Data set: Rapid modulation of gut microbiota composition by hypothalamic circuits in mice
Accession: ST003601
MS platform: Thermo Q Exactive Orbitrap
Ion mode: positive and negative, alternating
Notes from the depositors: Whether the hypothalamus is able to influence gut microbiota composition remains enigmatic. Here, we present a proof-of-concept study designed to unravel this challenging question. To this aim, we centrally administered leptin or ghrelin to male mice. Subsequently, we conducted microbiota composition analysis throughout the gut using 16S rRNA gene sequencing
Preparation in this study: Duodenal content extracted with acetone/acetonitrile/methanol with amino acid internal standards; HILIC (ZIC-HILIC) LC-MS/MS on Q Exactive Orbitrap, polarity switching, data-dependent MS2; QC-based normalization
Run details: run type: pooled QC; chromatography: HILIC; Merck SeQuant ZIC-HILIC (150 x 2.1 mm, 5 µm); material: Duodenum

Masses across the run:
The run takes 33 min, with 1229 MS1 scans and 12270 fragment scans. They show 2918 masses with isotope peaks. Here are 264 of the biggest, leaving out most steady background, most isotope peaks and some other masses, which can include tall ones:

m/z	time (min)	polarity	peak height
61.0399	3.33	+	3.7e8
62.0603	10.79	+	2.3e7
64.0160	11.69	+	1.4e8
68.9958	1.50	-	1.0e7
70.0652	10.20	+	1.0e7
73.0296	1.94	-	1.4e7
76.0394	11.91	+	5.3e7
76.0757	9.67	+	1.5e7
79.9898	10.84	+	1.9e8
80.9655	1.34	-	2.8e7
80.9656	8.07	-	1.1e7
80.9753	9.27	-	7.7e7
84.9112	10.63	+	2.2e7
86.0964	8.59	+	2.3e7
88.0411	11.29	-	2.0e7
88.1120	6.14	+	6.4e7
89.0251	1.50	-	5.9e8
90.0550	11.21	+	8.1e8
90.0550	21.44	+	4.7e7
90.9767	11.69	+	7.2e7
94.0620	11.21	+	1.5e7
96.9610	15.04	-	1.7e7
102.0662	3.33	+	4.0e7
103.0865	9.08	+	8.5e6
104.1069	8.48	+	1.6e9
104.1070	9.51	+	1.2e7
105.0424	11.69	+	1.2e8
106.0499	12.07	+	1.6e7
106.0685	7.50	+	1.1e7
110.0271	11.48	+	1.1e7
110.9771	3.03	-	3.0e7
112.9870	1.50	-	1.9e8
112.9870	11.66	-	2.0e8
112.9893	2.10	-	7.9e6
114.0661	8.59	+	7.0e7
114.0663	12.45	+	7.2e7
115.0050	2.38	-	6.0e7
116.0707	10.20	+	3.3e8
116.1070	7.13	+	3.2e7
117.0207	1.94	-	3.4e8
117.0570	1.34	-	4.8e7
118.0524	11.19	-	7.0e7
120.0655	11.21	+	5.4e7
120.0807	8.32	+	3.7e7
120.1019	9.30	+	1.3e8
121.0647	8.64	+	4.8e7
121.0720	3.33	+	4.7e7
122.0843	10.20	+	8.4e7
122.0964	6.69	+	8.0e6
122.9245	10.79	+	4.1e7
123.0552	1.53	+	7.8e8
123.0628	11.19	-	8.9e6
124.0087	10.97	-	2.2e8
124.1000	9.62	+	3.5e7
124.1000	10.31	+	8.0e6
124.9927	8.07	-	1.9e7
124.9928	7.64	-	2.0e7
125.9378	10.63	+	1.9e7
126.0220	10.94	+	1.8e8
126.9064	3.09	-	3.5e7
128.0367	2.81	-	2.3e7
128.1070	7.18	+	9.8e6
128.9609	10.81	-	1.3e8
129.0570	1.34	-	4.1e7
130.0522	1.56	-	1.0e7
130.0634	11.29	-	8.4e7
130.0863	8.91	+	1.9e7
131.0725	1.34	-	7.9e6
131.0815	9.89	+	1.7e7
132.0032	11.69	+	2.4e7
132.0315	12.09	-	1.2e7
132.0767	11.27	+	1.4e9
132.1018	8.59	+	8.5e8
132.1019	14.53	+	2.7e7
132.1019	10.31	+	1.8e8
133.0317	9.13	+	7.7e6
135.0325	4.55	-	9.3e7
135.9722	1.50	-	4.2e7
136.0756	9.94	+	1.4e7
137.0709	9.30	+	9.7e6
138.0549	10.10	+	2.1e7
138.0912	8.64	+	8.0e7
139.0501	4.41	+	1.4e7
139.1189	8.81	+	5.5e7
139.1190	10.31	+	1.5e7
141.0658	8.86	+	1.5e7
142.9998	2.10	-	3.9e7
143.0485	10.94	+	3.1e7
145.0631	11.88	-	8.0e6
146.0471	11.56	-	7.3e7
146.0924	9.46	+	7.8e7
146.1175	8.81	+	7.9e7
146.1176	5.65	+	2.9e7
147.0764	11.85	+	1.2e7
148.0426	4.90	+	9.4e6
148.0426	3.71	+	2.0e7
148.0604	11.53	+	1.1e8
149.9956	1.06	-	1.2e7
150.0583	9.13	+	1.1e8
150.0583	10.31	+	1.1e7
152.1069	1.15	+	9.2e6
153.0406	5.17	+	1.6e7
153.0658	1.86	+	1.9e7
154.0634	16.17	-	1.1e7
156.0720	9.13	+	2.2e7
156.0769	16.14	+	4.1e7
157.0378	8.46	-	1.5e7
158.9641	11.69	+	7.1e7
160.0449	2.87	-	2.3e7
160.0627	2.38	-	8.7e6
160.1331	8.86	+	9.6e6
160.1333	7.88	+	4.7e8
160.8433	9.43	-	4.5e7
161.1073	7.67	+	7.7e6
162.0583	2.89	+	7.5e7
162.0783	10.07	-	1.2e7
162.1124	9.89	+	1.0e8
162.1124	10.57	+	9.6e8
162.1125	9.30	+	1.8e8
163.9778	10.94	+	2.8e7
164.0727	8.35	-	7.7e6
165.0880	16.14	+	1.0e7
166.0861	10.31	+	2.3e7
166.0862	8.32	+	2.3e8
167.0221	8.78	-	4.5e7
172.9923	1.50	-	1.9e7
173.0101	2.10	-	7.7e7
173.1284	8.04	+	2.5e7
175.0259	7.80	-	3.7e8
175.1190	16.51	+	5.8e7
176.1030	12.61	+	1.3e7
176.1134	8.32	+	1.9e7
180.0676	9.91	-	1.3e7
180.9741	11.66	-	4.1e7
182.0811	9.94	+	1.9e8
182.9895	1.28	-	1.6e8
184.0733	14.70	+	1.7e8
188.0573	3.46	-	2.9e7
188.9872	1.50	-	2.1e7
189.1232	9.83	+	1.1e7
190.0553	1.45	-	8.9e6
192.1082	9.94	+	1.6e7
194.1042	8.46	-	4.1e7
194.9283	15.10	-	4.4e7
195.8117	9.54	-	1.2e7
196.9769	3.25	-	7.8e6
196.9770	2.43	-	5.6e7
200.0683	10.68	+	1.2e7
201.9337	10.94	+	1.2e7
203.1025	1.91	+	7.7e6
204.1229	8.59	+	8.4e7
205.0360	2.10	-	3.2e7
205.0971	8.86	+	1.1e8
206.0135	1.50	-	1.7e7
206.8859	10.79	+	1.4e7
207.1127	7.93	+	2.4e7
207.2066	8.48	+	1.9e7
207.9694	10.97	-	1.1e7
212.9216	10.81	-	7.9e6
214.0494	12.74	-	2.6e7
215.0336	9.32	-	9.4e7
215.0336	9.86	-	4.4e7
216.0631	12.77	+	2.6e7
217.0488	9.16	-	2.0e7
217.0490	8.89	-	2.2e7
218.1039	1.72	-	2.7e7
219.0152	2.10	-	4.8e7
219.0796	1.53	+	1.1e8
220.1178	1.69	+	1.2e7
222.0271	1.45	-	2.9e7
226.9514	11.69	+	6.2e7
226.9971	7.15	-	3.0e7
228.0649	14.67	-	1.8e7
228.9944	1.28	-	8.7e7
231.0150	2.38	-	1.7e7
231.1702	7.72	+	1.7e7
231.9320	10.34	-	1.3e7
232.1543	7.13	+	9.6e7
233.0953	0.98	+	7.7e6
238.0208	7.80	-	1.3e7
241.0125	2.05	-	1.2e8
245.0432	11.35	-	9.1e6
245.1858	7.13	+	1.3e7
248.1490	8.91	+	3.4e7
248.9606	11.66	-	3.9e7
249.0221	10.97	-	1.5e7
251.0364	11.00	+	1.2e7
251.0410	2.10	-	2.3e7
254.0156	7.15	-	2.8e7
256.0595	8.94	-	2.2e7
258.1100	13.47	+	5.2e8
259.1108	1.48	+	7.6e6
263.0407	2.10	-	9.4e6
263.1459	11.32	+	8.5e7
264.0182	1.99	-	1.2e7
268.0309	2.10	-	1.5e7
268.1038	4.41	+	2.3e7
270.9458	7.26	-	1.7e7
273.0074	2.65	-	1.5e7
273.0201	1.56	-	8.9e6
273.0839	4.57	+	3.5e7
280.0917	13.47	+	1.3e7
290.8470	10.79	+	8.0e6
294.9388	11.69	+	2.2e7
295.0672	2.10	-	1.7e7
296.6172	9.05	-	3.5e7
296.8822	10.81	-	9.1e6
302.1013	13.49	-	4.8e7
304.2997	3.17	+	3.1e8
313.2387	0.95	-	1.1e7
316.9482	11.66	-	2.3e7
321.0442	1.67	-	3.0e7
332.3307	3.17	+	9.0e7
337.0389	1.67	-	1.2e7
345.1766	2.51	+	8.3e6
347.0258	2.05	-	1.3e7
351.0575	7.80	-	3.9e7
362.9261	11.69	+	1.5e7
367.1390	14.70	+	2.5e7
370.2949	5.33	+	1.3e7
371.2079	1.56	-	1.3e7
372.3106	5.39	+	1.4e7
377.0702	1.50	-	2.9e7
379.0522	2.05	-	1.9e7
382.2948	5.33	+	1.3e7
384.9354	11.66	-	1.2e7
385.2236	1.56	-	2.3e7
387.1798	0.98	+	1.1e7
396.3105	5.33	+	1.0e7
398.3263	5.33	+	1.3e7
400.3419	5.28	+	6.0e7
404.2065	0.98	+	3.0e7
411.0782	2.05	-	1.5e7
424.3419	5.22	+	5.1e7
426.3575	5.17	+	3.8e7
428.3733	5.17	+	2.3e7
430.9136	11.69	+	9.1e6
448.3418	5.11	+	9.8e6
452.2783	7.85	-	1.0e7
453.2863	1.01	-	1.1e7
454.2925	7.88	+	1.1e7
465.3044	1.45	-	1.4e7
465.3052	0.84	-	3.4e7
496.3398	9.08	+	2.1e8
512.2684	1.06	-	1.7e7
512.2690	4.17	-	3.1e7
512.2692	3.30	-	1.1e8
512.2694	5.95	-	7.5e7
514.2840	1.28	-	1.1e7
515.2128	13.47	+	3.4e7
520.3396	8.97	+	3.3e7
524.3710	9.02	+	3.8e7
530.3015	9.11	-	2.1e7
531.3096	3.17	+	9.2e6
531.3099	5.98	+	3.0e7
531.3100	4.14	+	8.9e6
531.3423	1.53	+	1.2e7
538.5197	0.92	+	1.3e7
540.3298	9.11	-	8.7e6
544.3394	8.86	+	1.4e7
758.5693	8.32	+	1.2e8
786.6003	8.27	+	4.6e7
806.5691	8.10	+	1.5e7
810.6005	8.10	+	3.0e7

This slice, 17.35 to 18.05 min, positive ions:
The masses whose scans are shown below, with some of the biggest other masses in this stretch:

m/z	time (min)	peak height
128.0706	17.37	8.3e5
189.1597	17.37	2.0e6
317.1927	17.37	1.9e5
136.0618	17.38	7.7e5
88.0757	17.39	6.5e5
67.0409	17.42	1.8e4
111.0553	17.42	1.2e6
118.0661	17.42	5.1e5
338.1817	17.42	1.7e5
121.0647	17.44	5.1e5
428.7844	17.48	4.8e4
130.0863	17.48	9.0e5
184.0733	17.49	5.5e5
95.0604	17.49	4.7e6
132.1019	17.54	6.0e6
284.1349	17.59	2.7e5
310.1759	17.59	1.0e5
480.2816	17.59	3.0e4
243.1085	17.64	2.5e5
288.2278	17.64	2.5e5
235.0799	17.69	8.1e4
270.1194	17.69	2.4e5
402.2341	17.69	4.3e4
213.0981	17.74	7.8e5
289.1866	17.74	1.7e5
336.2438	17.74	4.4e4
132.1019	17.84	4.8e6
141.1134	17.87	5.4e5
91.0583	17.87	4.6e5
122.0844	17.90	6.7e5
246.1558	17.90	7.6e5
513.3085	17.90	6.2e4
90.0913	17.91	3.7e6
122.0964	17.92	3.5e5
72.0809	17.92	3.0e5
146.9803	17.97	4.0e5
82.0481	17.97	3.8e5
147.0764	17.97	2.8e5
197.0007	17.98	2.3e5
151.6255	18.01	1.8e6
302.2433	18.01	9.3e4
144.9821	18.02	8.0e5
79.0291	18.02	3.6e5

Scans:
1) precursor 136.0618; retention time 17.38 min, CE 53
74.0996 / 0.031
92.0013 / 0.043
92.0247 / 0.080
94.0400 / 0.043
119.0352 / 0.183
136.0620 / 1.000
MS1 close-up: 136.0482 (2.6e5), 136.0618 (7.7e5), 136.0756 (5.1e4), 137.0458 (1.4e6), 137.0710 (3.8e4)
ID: Assigned ions: 119.0352 C5H3N4+, 94.0400 C4H4N3+, 92.0247 C4H2N3+. Composition C5H6N5+; not identified further. Likely class: Imidazopyrimidines.

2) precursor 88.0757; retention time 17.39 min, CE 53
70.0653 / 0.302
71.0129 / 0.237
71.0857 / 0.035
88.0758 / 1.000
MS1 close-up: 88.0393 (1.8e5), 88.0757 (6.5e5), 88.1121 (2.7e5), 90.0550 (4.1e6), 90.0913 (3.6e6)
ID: C4H10NO+; most likely C4H9NO as [M+H]+. No structure assigned.
Chance of each structure for C4H9NO [M+H]+: 2-(1-Aziridinyl)ethanol, OCCN1CC1: 0.32 | pyrrolidin-3-ol, OC1CCNC1: 0.06 | 3-aminobutan-2-one, CC(=O)C(C)N: 0.05 | none of these: 0.57

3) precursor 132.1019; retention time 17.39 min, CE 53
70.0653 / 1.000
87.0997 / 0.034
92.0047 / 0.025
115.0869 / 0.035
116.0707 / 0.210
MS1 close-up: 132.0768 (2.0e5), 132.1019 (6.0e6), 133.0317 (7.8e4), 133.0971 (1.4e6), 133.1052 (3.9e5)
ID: C6H14NO2+; most likely C6H13NO2 as [M+H]+. No structure assigned.
Chance of each structure for C6H13NO2 [M+H]+: Leucine, CC(C)CC(N)C(=O)O: 0.19 | none of these: 0.81

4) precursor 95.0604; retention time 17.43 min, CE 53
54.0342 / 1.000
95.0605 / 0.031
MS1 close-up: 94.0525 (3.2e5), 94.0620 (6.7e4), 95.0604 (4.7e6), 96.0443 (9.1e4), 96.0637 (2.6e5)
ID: Composition C5H7N2+; not identified further.

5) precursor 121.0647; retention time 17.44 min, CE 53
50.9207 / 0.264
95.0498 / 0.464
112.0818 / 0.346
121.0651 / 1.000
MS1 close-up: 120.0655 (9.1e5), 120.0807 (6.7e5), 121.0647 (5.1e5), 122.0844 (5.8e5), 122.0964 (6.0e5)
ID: Ion formula probably C8H9O+.

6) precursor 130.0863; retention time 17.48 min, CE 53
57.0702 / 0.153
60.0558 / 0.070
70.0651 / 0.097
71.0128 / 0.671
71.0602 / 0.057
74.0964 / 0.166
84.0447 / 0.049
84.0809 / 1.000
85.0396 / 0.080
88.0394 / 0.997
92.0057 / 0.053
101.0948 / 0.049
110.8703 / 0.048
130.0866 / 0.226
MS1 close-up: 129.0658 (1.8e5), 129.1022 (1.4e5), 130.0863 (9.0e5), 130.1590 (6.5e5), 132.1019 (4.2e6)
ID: Assigned ions: 88.0394 C3H6NO2+, 84.0809 C5H10N+, 71.0128 C3H3O2+. C6H12NO2+; most likely C6H11NO2 as [M+H]+. No structure assigned. Likely class: Carboxylic acids and derivatives.
Chance of each structure for C6H11NO2 [M+H]+: Pipecolic acid, O=C(O)C1CCCCN1: 0.33 | 2-iminohexanoic acid, CCCCC(=N)C(=O)O: 0.04 | none of these: 0.63

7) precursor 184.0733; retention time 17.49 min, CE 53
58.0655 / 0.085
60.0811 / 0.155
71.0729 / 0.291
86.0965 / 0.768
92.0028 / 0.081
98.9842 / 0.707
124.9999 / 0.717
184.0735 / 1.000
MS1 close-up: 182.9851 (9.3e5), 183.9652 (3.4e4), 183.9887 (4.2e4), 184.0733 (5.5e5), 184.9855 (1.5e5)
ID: Fragments: 124.9999 C2H6O4P+, 98.9842 H4O4P+, 86.0965 C5H12N+. Composition C5H15NO4P+; not identified further.

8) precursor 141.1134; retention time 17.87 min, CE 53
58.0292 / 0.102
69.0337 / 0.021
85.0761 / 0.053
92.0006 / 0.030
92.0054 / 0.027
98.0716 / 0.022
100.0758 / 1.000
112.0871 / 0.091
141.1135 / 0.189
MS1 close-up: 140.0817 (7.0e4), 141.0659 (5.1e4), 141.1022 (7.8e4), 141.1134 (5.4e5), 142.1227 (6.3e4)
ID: Composition C6H13N4+; not identified further.

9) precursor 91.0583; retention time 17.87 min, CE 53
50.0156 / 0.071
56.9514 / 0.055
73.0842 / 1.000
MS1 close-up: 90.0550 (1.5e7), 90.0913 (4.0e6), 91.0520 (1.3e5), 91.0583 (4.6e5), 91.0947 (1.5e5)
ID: Composition C3H8NO2+; not identified further. The selected precursor is its M+1 isotope peak.

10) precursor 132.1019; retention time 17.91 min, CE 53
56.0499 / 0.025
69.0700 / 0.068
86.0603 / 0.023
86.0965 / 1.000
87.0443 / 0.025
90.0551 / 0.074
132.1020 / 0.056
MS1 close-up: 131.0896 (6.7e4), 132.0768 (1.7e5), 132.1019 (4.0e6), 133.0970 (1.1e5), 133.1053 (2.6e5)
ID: Assigned ions: 90.0551 C3H8NO2+, 86.0965 C5H12N+, 69.0700 C5H9+. Tentatively Leucine, CC(C)CC(N)C(=O)O or a related isomer (C6H13NO2, [M+H]+). Likely class: Carboxylic acids and derivatives.

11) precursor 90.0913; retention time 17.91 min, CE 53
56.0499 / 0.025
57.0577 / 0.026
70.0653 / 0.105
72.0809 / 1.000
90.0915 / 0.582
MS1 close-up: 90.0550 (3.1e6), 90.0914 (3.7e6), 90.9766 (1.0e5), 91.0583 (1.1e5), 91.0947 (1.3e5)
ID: Tentatively Dimethylethanolamine, CN(C)CCO or a related isomer (C4H11NO, [M+H]+). Likely class: Organonitrogen compounds.
Chance of each structure for C4H11NO [M+H]+: Dimethylethanolamine, CN(C)CCO: 0.45 | none of these: 0.55

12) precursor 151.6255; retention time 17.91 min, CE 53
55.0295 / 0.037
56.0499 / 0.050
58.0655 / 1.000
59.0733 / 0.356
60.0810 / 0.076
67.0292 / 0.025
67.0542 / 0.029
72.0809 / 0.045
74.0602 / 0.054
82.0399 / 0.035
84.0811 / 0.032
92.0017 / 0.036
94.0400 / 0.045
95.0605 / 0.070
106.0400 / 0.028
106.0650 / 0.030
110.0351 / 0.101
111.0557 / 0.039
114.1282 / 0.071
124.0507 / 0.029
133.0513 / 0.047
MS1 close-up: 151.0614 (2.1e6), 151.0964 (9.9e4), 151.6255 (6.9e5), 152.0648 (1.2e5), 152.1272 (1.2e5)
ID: Likely multiply charged ion. Another ion of the same compound would help confirm this.

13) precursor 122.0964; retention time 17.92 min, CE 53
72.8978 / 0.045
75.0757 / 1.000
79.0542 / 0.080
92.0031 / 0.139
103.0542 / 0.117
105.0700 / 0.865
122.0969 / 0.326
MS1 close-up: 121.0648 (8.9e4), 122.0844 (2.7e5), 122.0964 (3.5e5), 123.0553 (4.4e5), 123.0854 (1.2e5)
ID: Composition C8H12N+; not identified further. Much of the strong signal is not assigned to this ion.

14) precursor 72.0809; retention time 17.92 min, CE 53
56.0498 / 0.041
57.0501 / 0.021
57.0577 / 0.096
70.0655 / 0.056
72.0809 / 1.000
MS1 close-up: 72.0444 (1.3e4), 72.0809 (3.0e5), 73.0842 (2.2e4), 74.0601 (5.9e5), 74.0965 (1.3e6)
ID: Composition C4H10N+; not identified further.

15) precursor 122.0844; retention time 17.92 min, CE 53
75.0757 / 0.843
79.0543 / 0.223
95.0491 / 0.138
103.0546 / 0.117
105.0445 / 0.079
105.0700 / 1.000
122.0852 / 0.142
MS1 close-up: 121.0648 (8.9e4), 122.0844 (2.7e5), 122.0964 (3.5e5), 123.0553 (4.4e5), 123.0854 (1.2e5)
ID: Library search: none. No confident formula. Small ions: 79.0543 C6H7+. The spectrum may be mixed.

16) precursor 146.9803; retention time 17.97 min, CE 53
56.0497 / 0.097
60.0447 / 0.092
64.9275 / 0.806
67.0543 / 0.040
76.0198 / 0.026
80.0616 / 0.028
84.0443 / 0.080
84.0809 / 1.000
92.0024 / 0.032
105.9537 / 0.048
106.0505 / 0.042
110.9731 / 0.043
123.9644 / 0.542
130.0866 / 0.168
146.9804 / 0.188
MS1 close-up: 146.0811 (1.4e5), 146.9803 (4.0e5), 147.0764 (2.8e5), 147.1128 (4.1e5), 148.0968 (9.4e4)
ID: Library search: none. No confident formula. The spectrum may be mixed.

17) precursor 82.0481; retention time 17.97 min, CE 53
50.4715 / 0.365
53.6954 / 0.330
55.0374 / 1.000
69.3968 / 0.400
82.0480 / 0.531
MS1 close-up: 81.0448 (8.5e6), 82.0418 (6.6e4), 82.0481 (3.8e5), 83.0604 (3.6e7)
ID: Composition C4H5N2+; not identified further. The selected precursor is its M+1 isotope peak.

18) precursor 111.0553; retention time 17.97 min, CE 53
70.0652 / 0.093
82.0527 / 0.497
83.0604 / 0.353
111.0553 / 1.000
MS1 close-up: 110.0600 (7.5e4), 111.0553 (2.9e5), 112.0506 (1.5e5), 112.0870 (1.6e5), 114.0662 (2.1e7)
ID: C5H7N2O+; most likely C5H6N2O as [M+H]+. No structure assigned. Likely class: Azoles.
Chance of each structure for C5H6N2O [M+H]+: Imidazole-4-acetaldehyde, O=CCc1c[nH]cn1: 0.40 | none of these: 0.60

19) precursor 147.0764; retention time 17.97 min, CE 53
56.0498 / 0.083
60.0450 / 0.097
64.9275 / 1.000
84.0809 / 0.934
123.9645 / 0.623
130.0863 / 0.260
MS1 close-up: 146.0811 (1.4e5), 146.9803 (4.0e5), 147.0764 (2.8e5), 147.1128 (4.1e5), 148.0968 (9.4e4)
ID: Assigned product ions: 60.0450 C2H6NO+, 56.0498 C3H6N+. Composition C5H11N2O3+; not identified further. Much of the strong signal is not assigned to this ion. The spectrum may be mixed.

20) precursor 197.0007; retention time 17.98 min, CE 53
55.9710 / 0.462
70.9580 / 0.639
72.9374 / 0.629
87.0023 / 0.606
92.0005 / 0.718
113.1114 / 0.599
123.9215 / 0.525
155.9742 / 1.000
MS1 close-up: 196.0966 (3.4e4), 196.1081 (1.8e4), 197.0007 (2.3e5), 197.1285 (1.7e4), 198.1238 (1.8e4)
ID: Likely inorganic or metal-containing ion.

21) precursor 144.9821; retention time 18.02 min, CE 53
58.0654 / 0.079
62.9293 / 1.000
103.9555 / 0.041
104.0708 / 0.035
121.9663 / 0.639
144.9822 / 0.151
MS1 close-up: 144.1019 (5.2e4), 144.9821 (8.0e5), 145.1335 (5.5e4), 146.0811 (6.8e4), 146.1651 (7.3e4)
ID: Likely inorganic or metal-containing ion.

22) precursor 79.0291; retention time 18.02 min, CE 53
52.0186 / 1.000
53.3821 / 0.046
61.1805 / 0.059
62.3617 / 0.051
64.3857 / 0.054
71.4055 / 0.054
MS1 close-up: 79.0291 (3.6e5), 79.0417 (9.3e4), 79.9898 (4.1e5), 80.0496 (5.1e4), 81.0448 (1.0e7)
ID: C4H3N2+; most likely C4H2N2 as [M+H]+. No structure assigned. This scan alone may not settle the call.

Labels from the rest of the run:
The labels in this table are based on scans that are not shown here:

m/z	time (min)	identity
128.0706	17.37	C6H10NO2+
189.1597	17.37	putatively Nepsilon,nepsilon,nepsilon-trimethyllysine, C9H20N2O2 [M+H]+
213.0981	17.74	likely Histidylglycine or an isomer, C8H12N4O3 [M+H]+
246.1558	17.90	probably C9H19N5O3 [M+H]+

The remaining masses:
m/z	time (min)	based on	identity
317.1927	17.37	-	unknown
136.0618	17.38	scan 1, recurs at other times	C5H6N5+ (perhaps background, or a peak's tail)
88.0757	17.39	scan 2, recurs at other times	probably C4H9NO [M+H]+ (perhaps background, or a peak's tail)
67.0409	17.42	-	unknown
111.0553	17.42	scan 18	probably C5H6N2O [M+H]+
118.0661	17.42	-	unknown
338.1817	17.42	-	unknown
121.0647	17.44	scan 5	tentatively C8H9O+
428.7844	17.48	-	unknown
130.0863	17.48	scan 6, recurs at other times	probably C6H11NO2 [M+H]+ (perhaps background, or a peak's tail)
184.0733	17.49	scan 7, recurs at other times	C5H15NO4P+ (perhaps background, or a peak's tail)
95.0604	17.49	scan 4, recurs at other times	C5H7N2+ (perhaps background, or a peak's tail)
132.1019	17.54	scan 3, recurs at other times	probably C6H13NO2 [M+H]+ (perhaps background, or a peak's tail)
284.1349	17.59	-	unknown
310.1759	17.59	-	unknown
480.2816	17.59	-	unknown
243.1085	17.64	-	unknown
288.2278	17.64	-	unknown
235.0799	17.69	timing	probably [M+Na]+ of the molecule that gives 213.0981 (likely Histidylglycine or an isomer)
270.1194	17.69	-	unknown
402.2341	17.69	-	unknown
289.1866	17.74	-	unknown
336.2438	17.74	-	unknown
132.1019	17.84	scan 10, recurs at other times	tentatively Leucine or an isomer, C6H13NO2 [M+H]+ (perhaps background, or a peak's tail)
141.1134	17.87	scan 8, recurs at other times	probably C6H13N4+ (perhaps background, or a peak's tail)
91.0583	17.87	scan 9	perhaps an isotope peak of C3H8NO2+
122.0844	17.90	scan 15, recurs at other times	unknown (perhaps background, or a peak's tail)
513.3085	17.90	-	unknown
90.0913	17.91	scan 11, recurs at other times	tentatively Dimethylethanolamine or an isomer, C4H11NO [M+H]+ (perhaps background, or a peak's tail)
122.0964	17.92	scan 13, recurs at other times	probably C8H12N+ (the spectrum may be mixed) (perhaps background, or a peak's tail)
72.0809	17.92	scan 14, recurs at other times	C4H10N+ (perhaps background, or a peak's tail)
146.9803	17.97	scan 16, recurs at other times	unknown (perhaps background, or a peak's tail)
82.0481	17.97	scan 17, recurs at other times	perhaps an isotope peak of C4H5N2+ (perhaps background, or a peak's tail)
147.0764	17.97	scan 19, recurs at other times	probably C5H11N2O3+ (the spectrum may be mixed) (perhaps background, or a peak's tail)
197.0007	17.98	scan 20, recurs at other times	probably an inorganic or metal-containing ion (perhaps background, or a peak's tail)
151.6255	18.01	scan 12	probably a multiply charged ion
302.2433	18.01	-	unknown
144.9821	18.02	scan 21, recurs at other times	probably an inorganic or metal-containing ion (perhaps background, or a peak's tail)
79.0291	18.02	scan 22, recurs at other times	probably C4H2N2 [M+H]+ (perhaps background, or a peak's tail)

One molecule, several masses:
- At 17.74 min, 2 masses probably come from one molecule, likely Histidylglycine or an isomer (C8H12N4O3): 213.0981 [M+H]+ and 235.0799 [M+Na]+.